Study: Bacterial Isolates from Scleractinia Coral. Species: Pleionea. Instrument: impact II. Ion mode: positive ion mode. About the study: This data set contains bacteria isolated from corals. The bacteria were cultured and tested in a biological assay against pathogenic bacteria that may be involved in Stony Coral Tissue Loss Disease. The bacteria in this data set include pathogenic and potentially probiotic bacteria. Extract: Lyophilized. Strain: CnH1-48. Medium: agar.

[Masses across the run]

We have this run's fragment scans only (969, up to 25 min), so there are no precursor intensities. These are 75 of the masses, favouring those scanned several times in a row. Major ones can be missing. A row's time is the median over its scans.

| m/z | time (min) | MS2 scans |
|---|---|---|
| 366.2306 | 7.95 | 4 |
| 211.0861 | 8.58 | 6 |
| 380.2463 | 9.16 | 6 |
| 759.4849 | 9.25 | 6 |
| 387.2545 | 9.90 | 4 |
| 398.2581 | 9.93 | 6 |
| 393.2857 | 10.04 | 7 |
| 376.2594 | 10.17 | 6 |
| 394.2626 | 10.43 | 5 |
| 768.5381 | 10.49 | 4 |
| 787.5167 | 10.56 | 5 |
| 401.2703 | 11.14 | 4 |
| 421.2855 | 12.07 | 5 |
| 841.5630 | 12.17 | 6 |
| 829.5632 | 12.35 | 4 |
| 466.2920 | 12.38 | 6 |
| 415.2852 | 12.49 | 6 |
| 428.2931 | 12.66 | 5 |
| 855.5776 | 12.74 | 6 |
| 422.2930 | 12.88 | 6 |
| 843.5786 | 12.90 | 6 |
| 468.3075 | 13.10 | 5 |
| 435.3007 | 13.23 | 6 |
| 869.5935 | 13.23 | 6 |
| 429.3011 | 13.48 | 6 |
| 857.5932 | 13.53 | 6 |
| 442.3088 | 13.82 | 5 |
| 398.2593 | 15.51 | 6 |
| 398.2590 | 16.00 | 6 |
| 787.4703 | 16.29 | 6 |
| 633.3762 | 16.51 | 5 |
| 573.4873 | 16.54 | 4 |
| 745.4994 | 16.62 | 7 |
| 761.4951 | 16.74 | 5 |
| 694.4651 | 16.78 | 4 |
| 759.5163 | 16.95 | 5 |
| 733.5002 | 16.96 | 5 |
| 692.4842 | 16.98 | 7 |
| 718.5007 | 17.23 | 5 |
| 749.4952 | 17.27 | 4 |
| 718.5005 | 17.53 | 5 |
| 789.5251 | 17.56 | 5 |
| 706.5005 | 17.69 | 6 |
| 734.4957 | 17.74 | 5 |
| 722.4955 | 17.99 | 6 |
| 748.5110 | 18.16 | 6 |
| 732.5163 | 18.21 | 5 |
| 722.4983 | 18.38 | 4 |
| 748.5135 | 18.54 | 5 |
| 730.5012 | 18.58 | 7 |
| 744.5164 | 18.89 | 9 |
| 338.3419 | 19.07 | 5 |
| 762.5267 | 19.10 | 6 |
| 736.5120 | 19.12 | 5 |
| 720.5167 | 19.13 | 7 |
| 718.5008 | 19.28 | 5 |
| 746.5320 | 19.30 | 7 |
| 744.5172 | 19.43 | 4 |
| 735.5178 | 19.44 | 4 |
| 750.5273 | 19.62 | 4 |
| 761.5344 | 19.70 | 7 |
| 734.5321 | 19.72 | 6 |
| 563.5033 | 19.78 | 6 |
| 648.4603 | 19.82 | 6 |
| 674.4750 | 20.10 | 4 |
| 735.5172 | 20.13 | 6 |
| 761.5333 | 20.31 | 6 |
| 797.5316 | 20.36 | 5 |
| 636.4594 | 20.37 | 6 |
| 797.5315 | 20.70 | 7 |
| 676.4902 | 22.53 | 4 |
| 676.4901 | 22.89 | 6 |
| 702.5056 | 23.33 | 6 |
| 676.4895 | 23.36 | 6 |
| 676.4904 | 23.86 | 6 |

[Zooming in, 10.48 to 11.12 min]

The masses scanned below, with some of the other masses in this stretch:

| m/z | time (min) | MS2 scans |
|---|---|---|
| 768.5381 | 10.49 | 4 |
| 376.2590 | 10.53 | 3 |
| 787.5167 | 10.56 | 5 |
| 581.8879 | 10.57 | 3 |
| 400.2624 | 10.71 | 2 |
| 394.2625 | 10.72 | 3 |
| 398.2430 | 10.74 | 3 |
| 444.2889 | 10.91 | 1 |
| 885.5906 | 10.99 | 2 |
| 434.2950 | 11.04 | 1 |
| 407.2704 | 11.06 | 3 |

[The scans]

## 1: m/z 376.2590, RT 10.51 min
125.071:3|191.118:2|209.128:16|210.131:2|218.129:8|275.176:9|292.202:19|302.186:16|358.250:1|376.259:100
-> Composition C21H34N3O3+; not identified further. Likely class: Benzene and substituted derivatives.
Fragment ions: 125.071: C6H9N2O+; 191.118: C11H15N2O+; 209.128: C11H17N2O2+; 218.129: C12H16N3O+; 275.176: C16H23N2O2+; 292.202: C16H26N3O2+ (C5H8O lost); 302.186: C17H24N3O2+ (C4H10O lost); 376.259: precursor

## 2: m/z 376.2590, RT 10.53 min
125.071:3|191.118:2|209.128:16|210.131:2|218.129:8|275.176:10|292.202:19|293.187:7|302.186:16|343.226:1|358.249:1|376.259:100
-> Composition C21H34N3O3+; not identified further. Likely class: Benzene and substituted derivatives.
Fragment ions: 125.071: C6H9N2O+; 191.118: C11H15N2O+; 209.128: C11H17N2O2+; 218.129: C12H16N3O+; 275.176: C16H23N2O2+; 292.202: C16H26N3O2+ (C5H8O lost); 293.187: C16H25N2O3+ (C5H9N lost); 302.186: C17H24N3O2+ (C4H10O lost); 358.249: C21H32N3O2+ (H2O lost); 376.259: precursor

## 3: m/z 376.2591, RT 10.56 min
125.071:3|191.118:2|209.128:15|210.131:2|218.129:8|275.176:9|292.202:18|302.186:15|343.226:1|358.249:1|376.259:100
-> Composition C21H34N3O3+; not identified further. Likely class: Benzene and substituted derivatives.
Fragment ions: 125.071: C6H9N2O+; 191.118: C11H15N2O+; 209.128: C11H17N2O2+; 218.129: C12H16N3O+; 275.176: C16H23N2O2+; 292.202: C16H26N3O2+ (C5H8O lost); 302.186: C17H24N3O2+ (C4H10O lost); 376.259: precursor

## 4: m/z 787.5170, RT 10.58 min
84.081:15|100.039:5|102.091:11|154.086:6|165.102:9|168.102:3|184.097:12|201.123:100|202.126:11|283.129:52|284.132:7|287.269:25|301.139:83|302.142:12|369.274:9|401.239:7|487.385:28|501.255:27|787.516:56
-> Tentative composition C38H71N6O11+.
Fragment ions: 84.081: C5H10N+; 100.039: C4H6NO2+; 102.091: C5H12NO+; 154.086: C8H12NO2+; 165.102: C9H13N2O+; 184.097: C9H14NO3+; 201.123: C9H17N2O3+; 287.269: C16H35N2O2+; 487.385: C25H51N4O5+; 501.255: C22H37N4O9+; 787.516: precursor

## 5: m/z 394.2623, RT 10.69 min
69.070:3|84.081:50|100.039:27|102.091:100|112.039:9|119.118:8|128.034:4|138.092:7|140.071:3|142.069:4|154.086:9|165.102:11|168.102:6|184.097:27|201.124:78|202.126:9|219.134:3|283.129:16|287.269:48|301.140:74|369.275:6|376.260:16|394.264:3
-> Low-mass fragments fit 138.092 C8H12NO+, 119.118 C5H15N2O+, 112.039 C5H6NO2+, 100.039 C4H6NO2+, 84.081 C5H10N+. Often a marker: 84.081 (lysine or pipecolate immonium); isomers are possible.

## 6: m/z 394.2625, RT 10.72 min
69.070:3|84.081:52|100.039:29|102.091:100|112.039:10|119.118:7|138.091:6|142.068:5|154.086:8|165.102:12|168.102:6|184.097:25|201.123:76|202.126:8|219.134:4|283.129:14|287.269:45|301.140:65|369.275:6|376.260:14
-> Low-mass fragments fit 119.118 C5H15N2O+, 112.039 C5H6NO2+, 100.039 C4H6NO2+, 84.081 C5H10N+. Often a marker: 84.081 (lysine or pipecolate immonium); isomers are possible.

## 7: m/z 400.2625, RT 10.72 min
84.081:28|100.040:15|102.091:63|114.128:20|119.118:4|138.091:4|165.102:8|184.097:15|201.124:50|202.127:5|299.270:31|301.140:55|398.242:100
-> Low-mass fragments fit 114.128 C7H16N+, 100.040 C4H6NO2+, 84.081 C5H10N+. Often a marker: 84.081 (lysine or pipecolate immonium); isomers are possible.

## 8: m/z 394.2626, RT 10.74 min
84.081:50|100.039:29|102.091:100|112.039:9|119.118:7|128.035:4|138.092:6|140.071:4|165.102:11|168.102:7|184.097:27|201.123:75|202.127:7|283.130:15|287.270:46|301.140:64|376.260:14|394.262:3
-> Low-mass fragments fit 138.092 C8H12NO+, 119.118 C5H15N2O+, 112.039 C5H6NO2+, 100.039 C4H6NO2+, 84.081 C5H10N+. Often a marker: 84.081 (lysine or pipecolate immonium); isomers are possible.

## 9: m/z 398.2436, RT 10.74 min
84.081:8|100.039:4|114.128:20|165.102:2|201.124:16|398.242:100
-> Tentative composition C23H32N3O3+.
Fragment ions: 84.081: C5H10N+; 100.039: C4H6NO2+; 114.128: C7H16N+; 165.102: C9H13N2O+; 201.124: C9H17N2O3+; 398.242: precursor

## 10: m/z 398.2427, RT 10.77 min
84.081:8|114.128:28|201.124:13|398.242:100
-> Tentative composition C23H32N3O3+.
Fragment ions: 84.081: C5H10N+; 114.128: C7H16N+; 201.124: C9H17N2O3+; 398.242: precursor

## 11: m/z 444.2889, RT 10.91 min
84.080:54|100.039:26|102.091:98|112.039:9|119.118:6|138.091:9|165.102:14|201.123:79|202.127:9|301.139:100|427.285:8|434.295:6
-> Low-mass fragments fit 119.118 C5H15N2O+, 112.039 C5H6NO2+, 100.039 C4H6NO2+, 84.080 C5H10N+. Often a marker: 84.080 (lysine or pipecolate immonium); isomers are possible.

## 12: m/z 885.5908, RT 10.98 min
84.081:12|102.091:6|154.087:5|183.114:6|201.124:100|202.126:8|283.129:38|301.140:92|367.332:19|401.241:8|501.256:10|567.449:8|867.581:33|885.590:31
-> Mass differences fit H2O to 867.581. Low-mass fragments fit 84.081 C5H10N+.

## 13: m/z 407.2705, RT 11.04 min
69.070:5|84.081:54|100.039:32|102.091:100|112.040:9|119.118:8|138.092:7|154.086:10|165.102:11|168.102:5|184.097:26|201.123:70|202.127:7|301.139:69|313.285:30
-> Low-mass fragments fit 154.086 C8H12NO2+, 138.092 C8H12NO+, 119.118 C5H15N2O+, 112.040 C5H6NO2+, 100.039 C4H6NO2+, 84.081 C5H10N+. Often a marker: 84.081 (lysine or pipecolate immonium); isomers are possible.

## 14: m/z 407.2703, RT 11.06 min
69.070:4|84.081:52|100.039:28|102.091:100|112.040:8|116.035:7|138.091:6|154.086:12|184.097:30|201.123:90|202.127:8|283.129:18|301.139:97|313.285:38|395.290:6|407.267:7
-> Low-mass fragments fit 116.035 C4H6NO3+, 112.040 C5H6NO2+, 100.039 C4H6NO2+, 84.081 C5H10N+. Often a marker: 84.081 (lysine or pipecolate immonium); isomers are possible.

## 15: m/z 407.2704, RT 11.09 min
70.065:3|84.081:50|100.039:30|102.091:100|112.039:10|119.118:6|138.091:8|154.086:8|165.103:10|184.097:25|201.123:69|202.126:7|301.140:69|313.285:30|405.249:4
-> Low-mass fragments fit 119.118 C5H15N2O+, 112.039 C5H6NO2+, 100.039 C4H6NO2+, 84.081 C5H10N+. Often a marker: 84.081 (lysine or pipecolate immonium); isomers are possible.

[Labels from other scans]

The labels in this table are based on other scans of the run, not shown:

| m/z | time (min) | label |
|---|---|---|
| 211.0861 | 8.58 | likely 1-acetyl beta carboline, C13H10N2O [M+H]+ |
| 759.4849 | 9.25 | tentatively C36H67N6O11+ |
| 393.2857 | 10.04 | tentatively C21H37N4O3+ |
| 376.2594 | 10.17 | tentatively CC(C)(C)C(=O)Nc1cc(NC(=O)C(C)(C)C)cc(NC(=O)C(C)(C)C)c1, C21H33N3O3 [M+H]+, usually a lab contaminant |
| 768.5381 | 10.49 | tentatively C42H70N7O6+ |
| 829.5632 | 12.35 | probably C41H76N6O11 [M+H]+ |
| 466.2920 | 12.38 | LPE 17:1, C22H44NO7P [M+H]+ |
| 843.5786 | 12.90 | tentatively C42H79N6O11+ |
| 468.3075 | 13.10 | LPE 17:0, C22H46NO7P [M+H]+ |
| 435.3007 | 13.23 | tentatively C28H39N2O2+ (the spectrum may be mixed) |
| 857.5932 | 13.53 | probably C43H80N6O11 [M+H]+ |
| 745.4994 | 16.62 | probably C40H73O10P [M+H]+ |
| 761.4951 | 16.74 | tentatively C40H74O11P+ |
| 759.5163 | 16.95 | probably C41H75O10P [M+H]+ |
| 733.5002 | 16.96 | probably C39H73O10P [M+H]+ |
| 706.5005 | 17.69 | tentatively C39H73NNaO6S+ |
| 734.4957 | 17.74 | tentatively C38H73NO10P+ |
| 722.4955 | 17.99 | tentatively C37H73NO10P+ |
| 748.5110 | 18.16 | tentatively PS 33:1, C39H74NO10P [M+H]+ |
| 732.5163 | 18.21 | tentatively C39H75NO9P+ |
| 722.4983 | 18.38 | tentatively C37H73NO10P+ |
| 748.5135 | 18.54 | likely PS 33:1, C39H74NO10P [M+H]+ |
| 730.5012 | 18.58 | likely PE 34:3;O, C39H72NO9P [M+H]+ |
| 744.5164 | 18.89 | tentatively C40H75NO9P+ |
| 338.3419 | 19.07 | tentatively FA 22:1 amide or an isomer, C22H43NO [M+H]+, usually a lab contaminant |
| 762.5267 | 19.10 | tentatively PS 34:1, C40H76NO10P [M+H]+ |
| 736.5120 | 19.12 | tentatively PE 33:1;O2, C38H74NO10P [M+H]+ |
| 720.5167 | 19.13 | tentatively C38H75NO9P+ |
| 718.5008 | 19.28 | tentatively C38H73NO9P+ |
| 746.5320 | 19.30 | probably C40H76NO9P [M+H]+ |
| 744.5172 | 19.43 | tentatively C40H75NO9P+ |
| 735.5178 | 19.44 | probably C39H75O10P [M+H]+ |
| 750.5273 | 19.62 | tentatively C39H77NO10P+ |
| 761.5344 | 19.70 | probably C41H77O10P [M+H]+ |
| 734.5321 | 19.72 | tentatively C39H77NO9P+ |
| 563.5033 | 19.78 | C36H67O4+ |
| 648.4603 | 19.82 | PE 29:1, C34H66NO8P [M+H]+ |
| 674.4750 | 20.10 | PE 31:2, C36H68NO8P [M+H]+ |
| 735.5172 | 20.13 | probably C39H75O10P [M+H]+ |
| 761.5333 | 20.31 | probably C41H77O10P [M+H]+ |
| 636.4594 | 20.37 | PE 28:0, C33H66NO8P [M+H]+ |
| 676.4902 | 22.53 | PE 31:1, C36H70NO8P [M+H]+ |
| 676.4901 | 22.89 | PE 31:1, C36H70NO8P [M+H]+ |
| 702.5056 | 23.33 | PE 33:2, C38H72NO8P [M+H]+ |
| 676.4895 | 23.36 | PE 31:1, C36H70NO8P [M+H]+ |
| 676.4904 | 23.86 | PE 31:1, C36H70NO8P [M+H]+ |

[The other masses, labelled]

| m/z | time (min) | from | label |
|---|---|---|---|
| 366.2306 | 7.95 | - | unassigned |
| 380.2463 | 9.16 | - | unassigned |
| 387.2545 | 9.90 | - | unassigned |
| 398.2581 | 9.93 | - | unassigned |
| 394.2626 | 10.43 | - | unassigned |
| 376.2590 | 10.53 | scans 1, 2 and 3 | C21H34N3O3+ |
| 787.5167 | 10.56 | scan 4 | tentatively C38H71N6O11+ |
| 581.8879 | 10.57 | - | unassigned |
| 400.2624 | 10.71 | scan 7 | unassigned |
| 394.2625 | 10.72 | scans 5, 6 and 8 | unassigned |
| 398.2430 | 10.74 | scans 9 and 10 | tentatively C23H32N3O3+ |
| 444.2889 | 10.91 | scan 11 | unassigned |
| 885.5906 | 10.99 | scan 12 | unassigned |
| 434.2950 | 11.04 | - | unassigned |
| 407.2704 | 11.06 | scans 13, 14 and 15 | unassigned |
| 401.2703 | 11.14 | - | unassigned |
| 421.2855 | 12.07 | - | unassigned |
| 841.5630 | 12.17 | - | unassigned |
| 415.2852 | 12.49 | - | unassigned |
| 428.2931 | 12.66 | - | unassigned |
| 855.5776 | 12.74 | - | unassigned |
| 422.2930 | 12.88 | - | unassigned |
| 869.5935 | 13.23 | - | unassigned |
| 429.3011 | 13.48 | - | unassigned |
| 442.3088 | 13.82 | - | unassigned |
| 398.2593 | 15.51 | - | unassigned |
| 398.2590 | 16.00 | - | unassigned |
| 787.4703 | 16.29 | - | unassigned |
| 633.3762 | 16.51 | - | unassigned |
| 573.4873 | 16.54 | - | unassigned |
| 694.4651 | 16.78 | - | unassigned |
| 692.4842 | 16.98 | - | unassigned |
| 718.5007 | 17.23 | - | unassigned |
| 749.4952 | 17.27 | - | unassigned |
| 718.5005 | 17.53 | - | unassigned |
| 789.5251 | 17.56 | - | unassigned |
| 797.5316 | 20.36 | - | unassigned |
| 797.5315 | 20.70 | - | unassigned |